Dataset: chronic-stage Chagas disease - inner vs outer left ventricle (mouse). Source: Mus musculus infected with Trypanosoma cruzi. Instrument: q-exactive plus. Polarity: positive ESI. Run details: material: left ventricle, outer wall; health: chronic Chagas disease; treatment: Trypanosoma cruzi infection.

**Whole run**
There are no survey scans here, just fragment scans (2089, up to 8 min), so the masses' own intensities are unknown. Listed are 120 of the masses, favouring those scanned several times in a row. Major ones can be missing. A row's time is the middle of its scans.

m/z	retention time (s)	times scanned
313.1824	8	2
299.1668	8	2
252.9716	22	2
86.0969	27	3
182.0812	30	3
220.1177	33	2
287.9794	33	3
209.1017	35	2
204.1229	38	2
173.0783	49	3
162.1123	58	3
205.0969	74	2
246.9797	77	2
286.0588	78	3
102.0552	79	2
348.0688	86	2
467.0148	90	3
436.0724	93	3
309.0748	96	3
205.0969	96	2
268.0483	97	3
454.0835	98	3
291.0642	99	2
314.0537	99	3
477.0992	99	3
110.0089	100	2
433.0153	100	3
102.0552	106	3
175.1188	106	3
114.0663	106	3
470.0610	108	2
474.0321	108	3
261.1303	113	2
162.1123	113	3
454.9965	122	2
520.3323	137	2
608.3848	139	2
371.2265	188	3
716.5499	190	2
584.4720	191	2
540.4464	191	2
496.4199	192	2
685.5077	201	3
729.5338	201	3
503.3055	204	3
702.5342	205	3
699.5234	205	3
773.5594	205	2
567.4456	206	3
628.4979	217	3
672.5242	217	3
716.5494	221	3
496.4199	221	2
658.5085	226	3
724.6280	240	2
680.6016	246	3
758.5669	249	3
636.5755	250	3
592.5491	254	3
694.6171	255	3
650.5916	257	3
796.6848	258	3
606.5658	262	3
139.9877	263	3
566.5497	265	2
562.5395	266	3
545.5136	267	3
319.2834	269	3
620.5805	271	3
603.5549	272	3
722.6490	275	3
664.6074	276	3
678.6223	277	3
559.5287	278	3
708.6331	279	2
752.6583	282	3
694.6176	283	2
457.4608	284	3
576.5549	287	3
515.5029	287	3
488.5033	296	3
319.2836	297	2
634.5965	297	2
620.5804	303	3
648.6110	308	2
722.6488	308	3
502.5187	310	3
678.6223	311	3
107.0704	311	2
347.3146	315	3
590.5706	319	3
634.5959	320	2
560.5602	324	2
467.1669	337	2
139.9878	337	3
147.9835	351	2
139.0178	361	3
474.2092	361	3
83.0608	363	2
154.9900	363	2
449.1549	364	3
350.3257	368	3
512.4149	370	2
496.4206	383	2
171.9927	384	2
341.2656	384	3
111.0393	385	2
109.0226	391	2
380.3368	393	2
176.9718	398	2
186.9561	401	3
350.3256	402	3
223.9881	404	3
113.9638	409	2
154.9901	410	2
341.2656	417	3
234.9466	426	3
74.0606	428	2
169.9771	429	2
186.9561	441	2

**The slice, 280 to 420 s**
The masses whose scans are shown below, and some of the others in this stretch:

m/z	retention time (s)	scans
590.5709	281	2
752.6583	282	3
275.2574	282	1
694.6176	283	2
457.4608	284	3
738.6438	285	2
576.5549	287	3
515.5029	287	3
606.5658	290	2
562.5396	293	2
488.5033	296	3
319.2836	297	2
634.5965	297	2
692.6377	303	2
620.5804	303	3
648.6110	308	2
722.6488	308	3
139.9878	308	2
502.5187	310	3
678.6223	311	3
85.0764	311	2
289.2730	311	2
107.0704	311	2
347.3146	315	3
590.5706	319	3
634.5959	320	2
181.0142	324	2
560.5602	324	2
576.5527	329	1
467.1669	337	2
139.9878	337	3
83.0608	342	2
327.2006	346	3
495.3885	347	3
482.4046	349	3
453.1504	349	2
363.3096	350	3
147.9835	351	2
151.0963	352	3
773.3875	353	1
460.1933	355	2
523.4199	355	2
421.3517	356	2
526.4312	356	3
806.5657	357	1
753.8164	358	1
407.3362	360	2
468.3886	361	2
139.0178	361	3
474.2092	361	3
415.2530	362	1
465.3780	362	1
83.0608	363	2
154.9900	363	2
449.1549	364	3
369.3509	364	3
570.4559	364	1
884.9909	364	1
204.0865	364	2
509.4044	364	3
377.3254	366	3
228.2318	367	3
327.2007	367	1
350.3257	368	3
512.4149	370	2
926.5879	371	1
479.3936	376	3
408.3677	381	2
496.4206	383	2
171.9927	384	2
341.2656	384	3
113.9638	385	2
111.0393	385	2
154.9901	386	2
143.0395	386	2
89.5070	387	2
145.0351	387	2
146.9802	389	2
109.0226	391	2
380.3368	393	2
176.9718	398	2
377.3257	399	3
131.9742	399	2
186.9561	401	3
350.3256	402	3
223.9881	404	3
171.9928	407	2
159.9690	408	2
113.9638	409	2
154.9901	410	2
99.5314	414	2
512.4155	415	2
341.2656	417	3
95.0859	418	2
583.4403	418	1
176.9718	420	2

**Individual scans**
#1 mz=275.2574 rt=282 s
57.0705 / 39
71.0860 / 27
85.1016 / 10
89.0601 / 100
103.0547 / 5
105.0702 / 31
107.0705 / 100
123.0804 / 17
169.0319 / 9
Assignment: Likely 2-(2-dodecoxyethoxy)ethanol, CCCCCCCCCCCCOCCOCCO or a close isomer (C16H34O3, [M+H]+). Likely class: Organooxygen compounds.
Assigned peaks:
57.0705 C4H9+
71.0860 C5H11+
85.1016 C6H13+
107.0705 C4H11O3+

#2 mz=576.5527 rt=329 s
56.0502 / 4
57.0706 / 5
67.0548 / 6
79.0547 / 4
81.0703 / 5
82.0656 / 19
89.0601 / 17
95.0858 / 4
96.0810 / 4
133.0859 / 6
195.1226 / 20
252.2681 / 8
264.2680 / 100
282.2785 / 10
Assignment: Tentative composition C34H74NO5+.
Assigned peaks:
57.0706 C4H9+
67.0548 C5H7+
79.0547 C6H7+
81.0703 C6H9+
95.0858 C7H11+
195.1226 C8H19O5+
252.2681 C17H34N+
264.2680 C18H34N+
282.2785 C18H36NO+

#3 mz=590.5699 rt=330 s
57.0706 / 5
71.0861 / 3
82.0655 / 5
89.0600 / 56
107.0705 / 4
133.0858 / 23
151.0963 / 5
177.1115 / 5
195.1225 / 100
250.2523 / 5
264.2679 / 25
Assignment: Tentative composition C35H76NO5+.
Assigned peaks:
57.0706 C4H9+
151.0963 C6H15O4+
195.1225 C8H19O5+
250.2523 C17H32N+
264.2679 C18H34N+

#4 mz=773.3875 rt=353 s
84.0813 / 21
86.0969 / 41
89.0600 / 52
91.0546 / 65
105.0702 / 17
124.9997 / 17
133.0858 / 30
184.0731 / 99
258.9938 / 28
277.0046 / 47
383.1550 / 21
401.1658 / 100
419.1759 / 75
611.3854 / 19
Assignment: Fragments with one fitting formula: 105.0702 C8H9+, 91.0546 C7H7+, 89.0600 C4H9O2+, 86.0969 C5H12N+, 84.0813 C5H10N+. Possible markers: 91.0546 (benzyl or tropylium), 89.0600 (polyethylene glycol unit), 84.0813 (lysine or pipecolate immonium). No confident formula. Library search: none.

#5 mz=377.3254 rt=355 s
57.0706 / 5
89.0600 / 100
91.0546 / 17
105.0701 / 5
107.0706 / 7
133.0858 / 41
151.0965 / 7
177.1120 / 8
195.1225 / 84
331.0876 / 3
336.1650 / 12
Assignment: C21H45O5+; most likely C21H44O5 as [M+H]+. No structure assigned. Likely class: Organooxygen compounds.
Chance of each structure for C21H44O5 [M+H]+:
2-[2-[2-(2-tridecoxyethoxy)ethoxy]ethoxy]ethanol, CCCCCCCCCCCCCOCCOCCOCCOCCO (30%)
other (70%)
Assigned peaks:
57.0706 C4H9+
91.0546 C7H7+
105.0701 C8H9+
107.0706 C4H11O3+
151.0965 C6H15O4+
195.1225 C8H19O5+

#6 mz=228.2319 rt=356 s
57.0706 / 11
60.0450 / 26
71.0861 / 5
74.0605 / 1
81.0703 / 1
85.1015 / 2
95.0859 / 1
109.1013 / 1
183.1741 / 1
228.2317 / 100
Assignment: C14H30NO+; most likely C14H29NO as [M+H]+. No structure assigned.
Chance of each structure for C14H29NO [M+H]+:
N-dodecylacetamide, CCCCCCCCCCCCNC(C)=O (29%)
other (71%)
Assigned peaks:
57.0706 C4H9+
60.0450 C2H6NO+
71.0861 C5H11+
81.0703 C6H9+
85.1015 C6H13+
95.0859 C7H11+
183.1741 C12H23O+ (loss of C2H7N)
228.2317 C14H30NO+ precursor

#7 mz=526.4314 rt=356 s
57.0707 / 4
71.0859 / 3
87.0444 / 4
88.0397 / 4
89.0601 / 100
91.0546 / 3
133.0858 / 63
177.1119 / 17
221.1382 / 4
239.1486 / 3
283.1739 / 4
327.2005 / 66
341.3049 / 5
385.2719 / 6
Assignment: C27H60NO8+; most likely C27H56O8 as [M+NH4]+. No structure assigned. Likely class: Organooxygen compounds.
Chance of each structure for C27H56O8 [M+NH4]+:
CCCCCCCCCCCCCOCCOCCOCCOCCOCCOCCOCCO (19%)
CCCCCCCCCCCC(C)OCCOCCOCCOCCOCCOCCOCCO (in silico) (10%)
other (71%)
Assigned peaks:
327.2005 C14H31O8+

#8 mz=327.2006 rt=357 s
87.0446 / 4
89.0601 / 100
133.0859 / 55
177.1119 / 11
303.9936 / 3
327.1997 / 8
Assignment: The ion is C14H31O8+. Likely class: Organooxygen compounds.
Assigned peaks:
89.0601 C4H9O2+
327.1997 C14H31O8+ precursor

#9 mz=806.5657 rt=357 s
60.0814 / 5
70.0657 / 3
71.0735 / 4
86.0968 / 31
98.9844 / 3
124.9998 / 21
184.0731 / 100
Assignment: phosphatidylcholine; PC 38:6; C46H80NO8P; [M+H]+.
Assigned peaks:
60.0814 C3H10N+
86.0968 C5H12N+
124.9998 C2H6O4P+
184.0731 C5H15NO4P+

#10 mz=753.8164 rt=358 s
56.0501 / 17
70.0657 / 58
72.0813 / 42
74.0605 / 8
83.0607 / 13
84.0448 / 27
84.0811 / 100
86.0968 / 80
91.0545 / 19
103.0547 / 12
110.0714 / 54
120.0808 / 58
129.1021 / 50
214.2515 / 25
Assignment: Fragments with one fitting formula: 120.0808 C8H10N+, 110.0714 C5H8N3+, 103.0547 C8H7+, 91.0545 C7H7+, 86.0968 C5H12N+, 84.0811 C5H10N+, 84.0448 C4H6NO+, 83.0607 C4H7N2+, 74.0605 C3H8NO+, 72.0813 C4H10N+, 70.0657 C4H8N+, 56.0501 C3H6N+. Possible markers: 120.0808 (phenylalanine immonium), 110.0714 (histidine immonium), 91.0545 (benzyl or tropylium). No confident formula. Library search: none.

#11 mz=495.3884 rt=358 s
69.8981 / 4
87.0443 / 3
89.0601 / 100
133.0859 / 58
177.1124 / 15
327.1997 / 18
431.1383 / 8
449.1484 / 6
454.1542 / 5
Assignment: C26H55O8+; most likely C26H54O8 as [M+H]+. No structure assigned. Likely class: Organooxygen compounds.
Chance of each structure for C26H54O8 [M+H]+:
Dodecylheptaglycol, CCCCCCCCCCCCOCCOCCOCCOCCOCCOCCOCCO (27%)
CCCCCCCC(CCCC)OCCOCCOCCOCCOCCOCCOCCO (4%)
CCCCCCCCCCC(C)OCCOCCOCCOCCOCCOCCOCCO (in silico) (3%)
other (66%)
Assigned peaks:
89.0601 C4H9O2+

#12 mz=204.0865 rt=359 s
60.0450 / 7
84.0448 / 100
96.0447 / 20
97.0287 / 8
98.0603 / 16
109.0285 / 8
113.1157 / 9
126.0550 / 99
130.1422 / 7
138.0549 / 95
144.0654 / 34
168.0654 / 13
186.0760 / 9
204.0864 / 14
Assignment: [M+H-H2O]+, C8H15NO6, CC(=O)NC1C(O)OC(CO)C(O)C1O, N-acetylglucosamine [level 2] The isomer N-Acetyl-D-Mannosamine (CC(=O)NC(C=O)C(O)C(O)C(O)CO) fits about as well. Belongs to Organic oxygen compounds > Organooxygen compounds.
Assigned peaks:
60.0450 C2H6NO+
84.0448 C4H6NO+
96.0447 C5H6NO+
97.0287 C5H5O2+
98.0603 C5H8NO+
109.0285 C6H5O2+
126.0550 C6H8NO2+ (loss of C2H6O3)
138.0549 C7H8NO2+
144.0654 C6H10NO3+ (loss of C2H4O2)
168.0654 C8H10NO3+ (loss of 2 H2O)
186.0760 C8H12NO4+ (loss of H2O)
204.0864 C8H14NO5+ precursor

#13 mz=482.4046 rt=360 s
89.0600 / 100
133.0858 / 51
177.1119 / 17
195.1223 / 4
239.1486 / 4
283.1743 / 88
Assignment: C25H56NO7+; most likely C25H52O7 as [M+NH4]+. No structure assigned. Likely class: Organooxygen compounds.
Chance of each structure for C25H52O7 [M+NH4]+:
CCCCCCCCCCCCCOCCOCCOCCOCCOCCOCCO (28%)
CCCCCCCCCCCC(C)OCCOCCOCCOCCOCCOCCO (in silico) (6%)
other (66%)
Assigned peaks:
283.1743 C12H27O7+

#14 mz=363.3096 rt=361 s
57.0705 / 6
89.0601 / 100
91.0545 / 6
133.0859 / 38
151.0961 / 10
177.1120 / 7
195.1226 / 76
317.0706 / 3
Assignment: C20H43O5+; most likely C20H42O5 as [M+H]+. No structure assigned. Likely class: Organooxygen compounds.
Assigned peaks:
57.0705 C4H9+
91.0545 C7H7+
151.0961 C6H15O4+
195.1226 C8H19O5+

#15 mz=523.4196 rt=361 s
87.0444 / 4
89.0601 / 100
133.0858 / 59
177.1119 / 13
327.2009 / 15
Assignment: C28H59O8+; most likely C28H58O8 as [M+H]+. No structure assigned.
Chance of each structure for C28H58O8 [M+H]+:
CCCCCCCCCCCCCCOCCOCCOCCOCCOCCOCCOCCO (40%)
CCCCCCCCCCCCC(C)OCCOCCOCCOCCOCCOCCOCCO (in silico) (4%)
other (56%)
Assigned peaks:
87.0444 C4H7O2+
327.2009 C14H31O8+

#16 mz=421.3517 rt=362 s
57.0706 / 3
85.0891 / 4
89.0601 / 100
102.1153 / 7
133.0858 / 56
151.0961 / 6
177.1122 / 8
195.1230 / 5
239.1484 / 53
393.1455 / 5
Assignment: C23H49O6+; most likely C23H48O6 as [M+H]+. No structure assigned. Likely class: Organooxygen compounds.
Chance of each structure for C23H48O6 [M+H]+:
2-[2-[2-[2-(2-tridecoxyethoxy)ethoxy]ethoxy]ethoxy]ethanol, CCCCCCCCCCCCCOCCOCCOCCOCCOCCO (11%)
CCCCCCCCCCCC(C)OCCOCCOCCOCCOCCO (in silico) (4%)
other (85%)
Assigned peaks:
151.0961 C6H15O4+
195.1230 C8H19O5+
239.1484 C10H23O6+

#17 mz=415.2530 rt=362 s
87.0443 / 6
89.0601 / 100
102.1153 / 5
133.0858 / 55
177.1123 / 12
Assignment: [M+H]+ of C18H38O10: Nonaethylene glycol, OCCOCCOCCOCCOCCOCCOCCOCCOCCO, or an isomer much like it. Likely class: Organooxygen compounds.
Chance of each structure for C18H38O10 [M+H]+:
Nonaethylene glycol, OCCOCCOCCOCCOCCOCCOCCOCCOCCO (46%)
other (54%)
Assigned peaks:
87.0443 C4H7O2+
89.0601 C4H9O2+

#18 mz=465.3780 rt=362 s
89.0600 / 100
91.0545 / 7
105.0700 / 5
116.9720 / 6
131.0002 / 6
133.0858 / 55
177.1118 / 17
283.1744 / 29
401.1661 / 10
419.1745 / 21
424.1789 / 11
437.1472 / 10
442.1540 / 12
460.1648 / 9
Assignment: C25H53O7+; most likely C25H52O7 as [M+H]+. No structure assigned. Likely class: Organooxygen compounds.
Chance of each structure for C25H52O7 [M+H]+:
CCCCCCCCCCCCCOCCOCCOCCOCCOCCOCCO (18%)
CCCCCCCCCCCC(C)OCCOCCOCCOCCOCCOCCO (in silico) (9%)
other (73%)
Assigned peaks:
91.0545 C7H7+
105.0700 C8H9+
283.1744 C12H27O7+

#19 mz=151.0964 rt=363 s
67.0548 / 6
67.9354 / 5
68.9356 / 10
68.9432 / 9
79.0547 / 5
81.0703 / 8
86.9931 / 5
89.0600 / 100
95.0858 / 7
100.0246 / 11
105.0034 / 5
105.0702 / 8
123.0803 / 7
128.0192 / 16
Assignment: The ion is C6H15O4+. Likely class: Organooxygen compounds. Possibly formed in the source.
Assigned peaks:
67.0548 C5H7+
79.0547 C6H7+
89.0600 C4H9O2+ (loss of C2H6O2)

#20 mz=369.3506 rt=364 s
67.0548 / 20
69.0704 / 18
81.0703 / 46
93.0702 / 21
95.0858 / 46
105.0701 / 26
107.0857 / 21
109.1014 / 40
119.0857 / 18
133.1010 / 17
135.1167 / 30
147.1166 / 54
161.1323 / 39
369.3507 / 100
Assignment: The ion is C27H45+. Likely class: Steroids and steroid derivatives.
Assigned peaks:
67.0548 C5H7+
69.0704 C5H9+
81.0703 C6H9+
93.0702 C7H9+
95.0858 C7H11+
105.0701 C8H9+
107.0857 C8H11+
109.1014 C8H13+
119.0857 C9H11+
135.1167 C10H15+
147.1166 C11H15+
161.1323 C12H17+
369.3507 C27H45+ precursor

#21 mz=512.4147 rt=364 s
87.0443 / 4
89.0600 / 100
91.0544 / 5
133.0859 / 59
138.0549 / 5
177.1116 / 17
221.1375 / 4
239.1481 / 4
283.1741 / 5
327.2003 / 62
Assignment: C26H58NO8+; most likely C26H54O8 as [M+NH4]+. No structure assigned. Likely class: Organooxygen compounds.
Assigned peaks:
87.0443 C4H7O2+
89.0600 C4H9O2+
91.0544 C7H7+

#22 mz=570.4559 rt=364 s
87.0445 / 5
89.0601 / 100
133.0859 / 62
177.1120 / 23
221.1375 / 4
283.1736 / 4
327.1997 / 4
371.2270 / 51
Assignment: C29H64NO9+; most likely C29H60O9 as [M+NH4]+. No structure assigned. Likely class: Organooxygen compounds.
Chance of each structure for C29H60O9 [M+NH4]+:
CCCCCCCCCCCC(C)OCCOCCOCCOCCOCCOCCOCCOCCO (26%)
CCCCCCCCCCCCCOCCOCCOCCOCCOCCOCCOCCOCCO (14%)
CCCCCCCCCCC(CC)OCCOCCOCCOCCOCCOCCOCCOCCO (in silico) (4%)
CCCCCCC(CCCCCC)OCCOCCOCCOCCOCCOCCOCCOCCO (in silico) (3%)
other (53%)
Assigned peaks:
87.0445 C4H7O2+
89.0601 C4H9O2+
371.2270 C16H35O9+

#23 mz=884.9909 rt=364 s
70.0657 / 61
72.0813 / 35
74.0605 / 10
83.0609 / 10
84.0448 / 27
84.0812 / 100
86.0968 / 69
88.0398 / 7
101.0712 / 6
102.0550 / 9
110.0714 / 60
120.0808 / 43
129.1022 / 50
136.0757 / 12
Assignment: Fragments with one fitting formula: 136.0757 C8H10NO+, 129.1022 C6H13N2O+, 120.0808 C8H10N+, 110.0714 C5H8N3+, 102.0550 C4H8NO2+, 101.0712 C4H9N2O+, 88.0398 C3H6NO2+, 86.0968 C5H12N+, 84.0812 C5H10N+, 84.0448 C4H6NO+, 83.0609 C4H7N2+, 74.0605 C3H8NO+, 72.0813 C4H10N+, 70.0657 C4H8N+. Possible markers: 120.0808 (phenylalanine immonium), 110.0714 (histidine immonium), 86.0968 (leucine or isoleucine immonium). No confident formula. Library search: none.

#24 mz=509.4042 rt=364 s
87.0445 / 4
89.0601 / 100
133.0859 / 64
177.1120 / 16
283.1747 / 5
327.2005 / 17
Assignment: C27H57O8+; most likely C27H56O8 as [M+H]+. No structure assigned. Likely class: Organooxygen compounds.
Chance of each structure for C27H56O8 [M+H]+:
CCCCCCCCCCCCCOCCOCCOCCOCCOCCOCCOCCO (17%)
CCCCCCCCCCCC(C)OCCOCCOCCOCCOCCOCCOCCO (in silico) (8%)
CC(C)CCCCCCCCCCOCCOCCOCCOCCOCCOCCOCCO (4%)
other (71%)
Assigned peaks:
283.1747 C12H27O7+
327.2005 C14H31O8+

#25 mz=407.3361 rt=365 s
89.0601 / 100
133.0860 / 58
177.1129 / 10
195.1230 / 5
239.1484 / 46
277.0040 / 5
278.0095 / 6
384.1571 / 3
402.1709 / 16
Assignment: C22H46O6, [M+H]+: Laureth-5 or an isomer (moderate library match). CCCCCCCCCCCCOCCOCCOCCOCCOCCO The spectrum does not place double bonds or branches. Compound class: Organic oxygen compounds > Organooxygen compounds.
Assigned peaks:
195.1230 C8H19O5+
239.1484 C10H23O6+

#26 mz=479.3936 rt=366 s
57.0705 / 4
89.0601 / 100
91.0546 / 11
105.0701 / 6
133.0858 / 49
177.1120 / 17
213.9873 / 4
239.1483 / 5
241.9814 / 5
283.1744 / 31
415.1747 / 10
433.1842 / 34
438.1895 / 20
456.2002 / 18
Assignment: C26H55O7+; most likely C26H54O7 as [M+H]+. No structure assigned.
Chance of each structure for C26H54O7 [M+H]+:
3,6,9,12,15,18-Hexaoxadotriacontan-1-ol, CCCCCCCCCCCCCCOCCOCCOCCOCCOCCOCCO (41%)
other (59%)
Assigned peaks:
91.0546 C7H7+
105.0701 C8H9+
239.1483 C10H23O6+
283.1744 C12H27O7+

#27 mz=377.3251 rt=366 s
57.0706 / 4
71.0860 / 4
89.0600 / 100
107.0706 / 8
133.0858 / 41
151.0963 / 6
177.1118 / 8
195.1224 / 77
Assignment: C21H45O5+; most likely C21H44O5 as [M+H]+. No structure assigned. Likely class: Organooxygen compounds.
Chance of each structure for C21H44O5 [M+H]+:
2-[2-[2-(2-tridecoxyethoxy)ethoxy]ethoxy]ethanol, CCCCCCCCCCCCCOCCOCCOCCOCCO (46%)
2-[2-[2-[2-(11-methyldodecoxy)ethoxy]ethoxy]ethoxy]ethanol, CC(C)CCCCCCCCCCOCCOCCOCCOCCO (3%)
other (51%)
Assigned peaks:
71.0860 C5H11+
107.0706 C4H11O3+
151.0963 C6H15O4+
195.1224 C8H19O5+

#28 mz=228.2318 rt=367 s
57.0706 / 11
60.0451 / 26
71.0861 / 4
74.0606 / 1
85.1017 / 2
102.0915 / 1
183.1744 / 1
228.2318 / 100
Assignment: C14H30NO+; most likely C14H29NO as [M+H]+. No structure assigned.
Chance of each structure for C14H29NO [M+H]+:
N-dodecylacetamide, CCCCCCCCCCCCNC(C)=O (29%)
other (71%)
Assigned peaks:
57.0706 C4H9+
60.0451 C2H6NO+
71.0861 C5H11+
85.1017 C6H13+
183.1744 C12H23O+ (loss of C2H7N)
228.2318 C14H30NO+ precursor

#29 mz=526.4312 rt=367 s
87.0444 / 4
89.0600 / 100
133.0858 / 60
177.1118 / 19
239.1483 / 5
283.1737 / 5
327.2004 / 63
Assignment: C27H60NO8+; most likely C27H56O8 as [M+NH4]+. No structure assigned. Likely class: Organooxygen compounds.
Chance of each structure for C27H56O8 [M+NH4]+:
CCCCCCCCCCCCCOCCOCCOCCOCCOCCOCCOCCO (19%)
CCCCCCCCCCCC(C)OCCOCCOCCOCCOCCOCCOCCO (in silico) (10%)
other (71%)
Assigned peaks:
239.1483 C10H23O6+
327.2004 C14H31O8+

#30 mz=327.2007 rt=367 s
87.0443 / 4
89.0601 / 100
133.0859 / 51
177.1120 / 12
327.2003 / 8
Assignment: The ion is C14H31O8+. Likely class: Organooxygen compounds.
Assigned peaks:
89.0601 C4H9O2+
327.2003 C14H31O8+ precursor

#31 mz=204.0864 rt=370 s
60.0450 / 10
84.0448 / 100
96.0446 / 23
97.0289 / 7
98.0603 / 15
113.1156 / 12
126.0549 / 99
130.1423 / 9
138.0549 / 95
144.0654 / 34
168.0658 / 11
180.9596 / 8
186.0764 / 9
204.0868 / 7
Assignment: C8H15NO6, seen as [M+H-H2O]+. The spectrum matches N-acetylglucosamine, CC(=O)NC1C(O)OC(CO)C(O)C1O (MSI level 2). Alternative with the same formula: N-Acetyl-D-Mannosamine (CC(=O)NC(C=O)C(O)C(O)C(O)CO). Compound class: Organic oxygen compounds / Organooxygen compounds.
Assigned peaks:
60.0450 C2H6NO+
84.0448 C4H6NO+
96.0446 C5H6NO+
97.0289 C5H5O2+
98.0603 C5H8NO+
126.0549 C6H8NO2+ (loss of C2H6O3)
138.0549 C7H8NO2+
144.0654 C6H10NO3+ (loss of C2H4O2)
168.0658 C8H10NO3+ (loss of 2 H2O)
186.0764 C8H12NO4+ (loss of H2O)
204.0868 C8H14NO5+ precursor

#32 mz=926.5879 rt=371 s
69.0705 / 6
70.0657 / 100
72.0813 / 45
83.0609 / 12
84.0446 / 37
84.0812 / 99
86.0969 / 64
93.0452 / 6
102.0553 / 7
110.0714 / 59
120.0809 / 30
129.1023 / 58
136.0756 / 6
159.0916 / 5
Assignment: Fragments with one fitting formula: 129.1023 C6H13N2O+, 120.0809 C8H10N+, 110.0714 C5H8N3+, 102.0553 C4H8NO2+, 93.0452 C5H5N2+, 86.0969 C5H12N+, 84.0812 C5H10N+, 84.0446 C4H6NO+, 83.0609 C4H7N2+, 72.0813 C4H10N+, 70.0657 C4H8N+, 69.0705 C5H9+. Possible markers: 120.0809 (phenylalanine immonium), 110.0714 (histidine immonium), 86.0969 (leucine or isoleucine immonium). No confident formula. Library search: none.

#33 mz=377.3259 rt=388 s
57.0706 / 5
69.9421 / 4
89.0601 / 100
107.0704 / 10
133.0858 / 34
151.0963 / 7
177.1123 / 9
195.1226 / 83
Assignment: [M+H]+ of C21H44O5; a weak lead is 2-[2-[2-(2-tridecoxyethoxy)ethoxy]ethoxy]ethanol, CCCCCCCCCCCCCOCCOCCOCCOCCO or something close to it. Likely class: Organooxygen compounds.
Chance of each structure for C21H44O5 [M+H]+:
2-[2-[2-(2-tridecoxyethoxy)ethoxy]ethoxy]ethanol, CCCCCCCCCCCCCOCCOCCOCCOCCO (34%)
other (66%)
Assigned peaks:
57.0706 C4H9+
107.0704 C4H11O3+
151.0963 C6H15O4+
195.1226 C8H19O5+

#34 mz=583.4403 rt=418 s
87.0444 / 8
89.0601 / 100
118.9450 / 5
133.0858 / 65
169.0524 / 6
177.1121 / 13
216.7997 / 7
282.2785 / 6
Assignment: Likely Polidocanol, CCCCCCCCCCCCOCCOCCOCCOCCOCCOCCOCCOCCOCCO or a close isomer (C30H62O10, [M+H]+). Likely class: Organooxygen compounds.
Chance of each structure for C30H62O10 [M+H]+:
Polidocanol, CCCCCCCCCCCCOCCOCCOCCOCCOCCOCCOCCOCCOCCO (46%)
other (54%)
Assigned peaks:
87.0444 C4H7O2+
89.0601 C4H9O2+

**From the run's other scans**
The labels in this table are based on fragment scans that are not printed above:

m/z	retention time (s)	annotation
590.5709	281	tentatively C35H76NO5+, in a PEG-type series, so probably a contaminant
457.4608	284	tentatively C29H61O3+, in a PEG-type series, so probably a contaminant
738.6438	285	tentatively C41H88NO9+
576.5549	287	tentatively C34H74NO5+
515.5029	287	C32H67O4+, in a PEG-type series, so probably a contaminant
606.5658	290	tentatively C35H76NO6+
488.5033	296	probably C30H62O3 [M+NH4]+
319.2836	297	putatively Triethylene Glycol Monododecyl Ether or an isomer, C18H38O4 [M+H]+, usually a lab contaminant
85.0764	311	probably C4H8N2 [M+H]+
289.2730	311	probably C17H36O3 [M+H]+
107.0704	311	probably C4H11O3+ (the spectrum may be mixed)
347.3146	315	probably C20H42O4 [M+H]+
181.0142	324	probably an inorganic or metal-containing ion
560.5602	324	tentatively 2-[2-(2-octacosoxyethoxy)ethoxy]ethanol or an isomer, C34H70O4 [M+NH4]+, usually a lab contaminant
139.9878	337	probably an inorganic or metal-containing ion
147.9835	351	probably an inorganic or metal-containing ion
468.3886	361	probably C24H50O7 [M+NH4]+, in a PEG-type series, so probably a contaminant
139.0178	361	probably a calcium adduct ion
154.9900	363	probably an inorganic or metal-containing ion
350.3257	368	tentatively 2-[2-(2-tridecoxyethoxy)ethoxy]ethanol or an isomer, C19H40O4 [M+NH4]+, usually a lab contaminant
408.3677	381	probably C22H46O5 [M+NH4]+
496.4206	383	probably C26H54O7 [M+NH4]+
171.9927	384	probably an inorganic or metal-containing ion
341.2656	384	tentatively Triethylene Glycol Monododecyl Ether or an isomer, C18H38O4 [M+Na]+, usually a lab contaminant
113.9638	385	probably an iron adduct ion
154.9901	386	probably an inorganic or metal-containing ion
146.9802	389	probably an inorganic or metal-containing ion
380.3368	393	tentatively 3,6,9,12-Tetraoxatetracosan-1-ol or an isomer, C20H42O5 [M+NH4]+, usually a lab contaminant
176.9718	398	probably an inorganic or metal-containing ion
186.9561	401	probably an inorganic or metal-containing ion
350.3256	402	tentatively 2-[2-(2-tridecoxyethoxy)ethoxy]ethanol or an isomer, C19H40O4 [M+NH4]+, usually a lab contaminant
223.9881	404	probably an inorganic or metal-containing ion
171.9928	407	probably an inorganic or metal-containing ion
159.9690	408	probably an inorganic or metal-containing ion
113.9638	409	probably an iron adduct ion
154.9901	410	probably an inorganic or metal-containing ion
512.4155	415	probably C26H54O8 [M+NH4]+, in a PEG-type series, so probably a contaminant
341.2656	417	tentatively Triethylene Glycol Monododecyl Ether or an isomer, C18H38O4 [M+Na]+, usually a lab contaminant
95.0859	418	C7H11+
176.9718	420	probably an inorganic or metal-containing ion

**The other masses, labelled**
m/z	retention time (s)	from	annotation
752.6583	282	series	likely an ethoxylated polymer, in a series with steps of C2H4O
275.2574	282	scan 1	likely 2-(2-dodecoxyethoxy)ethanol or an isomer, C16H34O3 [M+H]+, usually a lab contaminant
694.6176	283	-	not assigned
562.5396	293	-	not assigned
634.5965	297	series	likely an ethoxylated polymer, in a series with steps of C2H4O
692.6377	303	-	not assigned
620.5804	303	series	likely an ethoxylated polymer, in a series with steps of C2H4O
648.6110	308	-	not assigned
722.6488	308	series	likely an ethoxylated polymer, in a series with steps of C2H4O
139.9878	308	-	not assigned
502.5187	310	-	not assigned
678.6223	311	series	likely an ethoxylated polymer, in a series with steps of C2H4O
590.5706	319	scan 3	tentatively C35H76NO5+, in a PEG-type series, so probably a contaminant
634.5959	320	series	likely an ethoxylated polymer, in a series with steps of C2H4O
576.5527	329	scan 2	tentatively C34H74NO5+
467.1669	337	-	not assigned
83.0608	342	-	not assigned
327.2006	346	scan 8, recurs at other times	C14H31O8+ (perhaps background, or a peak's tail)
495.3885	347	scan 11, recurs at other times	probably C26H54O8 [M+H]+ (perhaps background, or a peak's tail)
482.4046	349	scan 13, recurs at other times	probably C25H52O7 [M+NH4]+ (perhaps background, or a peak's tail)
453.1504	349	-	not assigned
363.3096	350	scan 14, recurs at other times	probably C20H42O5 [M+H]+ (perhaps background, or a peak's tail)
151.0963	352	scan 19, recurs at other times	C6H15O4+ (perhaps background, or a peak's tail)
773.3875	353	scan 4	not assigned
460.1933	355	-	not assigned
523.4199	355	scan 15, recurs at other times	probably C28H58O8 [M+H]+ (perhaps background, or a peak's tail)
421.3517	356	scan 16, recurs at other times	probably C23H48O6 [M+H]+ (perhaps background, or a peak's tail)
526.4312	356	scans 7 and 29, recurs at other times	probably C27H56O8 [M+NH4]+ (perhaps background, or a peak's tail)
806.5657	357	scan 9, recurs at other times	PC 38:6, C46H80NO8P [M+H]+ (perhaps background, or a peak's tail)
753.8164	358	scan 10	not assigned
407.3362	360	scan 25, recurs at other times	tentatively Laureth-5 or an isomer, C22H46O6 [M+H]+, usually a lab contaminant (perhaps background, or a peak's tail)
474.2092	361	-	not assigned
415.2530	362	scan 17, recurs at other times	Nonaethylene glycol or an isomer, C18H38O10 [M+H]+, usually a lab contaminant (perhaps background, or a peak's tail)
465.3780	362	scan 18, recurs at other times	probably C25H52O7 [M+H]+ (perhaps background, or a peak's tail)
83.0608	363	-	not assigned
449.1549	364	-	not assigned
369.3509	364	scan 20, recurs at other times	C27H45+ (perhaps background, or a peak's tail)
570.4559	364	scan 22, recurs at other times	probably C29H60O9 [M+NH4]+ (perhaps background, or a peak's tail)
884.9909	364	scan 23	not assigned
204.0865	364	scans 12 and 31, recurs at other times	putatively N-acetylglucosamine or an isomer, C8H15NO6 [M+H-H2O]+ (perhaps background, or a peak's tail)
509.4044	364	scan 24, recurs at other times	probably C27H56O8 [M+H]+ (perhaps background, or a peak's tail)
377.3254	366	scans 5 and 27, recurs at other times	probably C21H44O5 [M+H]+ (perhaps background, or a peak's tail)
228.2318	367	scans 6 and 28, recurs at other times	probably C14H29NO [M+H]+ (perhaps background, or a peak's tail)
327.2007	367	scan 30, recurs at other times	C14H31O8+ (perhaps background, or a peak's tail)
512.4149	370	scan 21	probably C26H54O8 [M+NH4]+, in a PEG-type series, so probably a contaminant
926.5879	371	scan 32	not assigned
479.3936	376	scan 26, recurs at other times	probably C26H54O7 [M+H]+ (perhaps background, or a peak's tail)
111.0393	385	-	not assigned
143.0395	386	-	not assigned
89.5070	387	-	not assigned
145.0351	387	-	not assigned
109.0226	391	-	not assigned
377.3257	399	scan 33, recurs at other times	tentatively 2-[2-[2-(2-tridecoxyethoxy)ethoxy]ethoxy]ethanol or an isomer, C21H44O5 [M+H]+, usually a lab contaminant (perhaps background, or a peak's tail)
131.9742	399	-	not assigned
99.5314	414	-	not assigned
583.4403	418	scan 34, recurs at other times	likely Polidocanol or an isomer, C30H62O10 [M+H]+, usually a lab contaminant (perhaps background, or a peak's tail)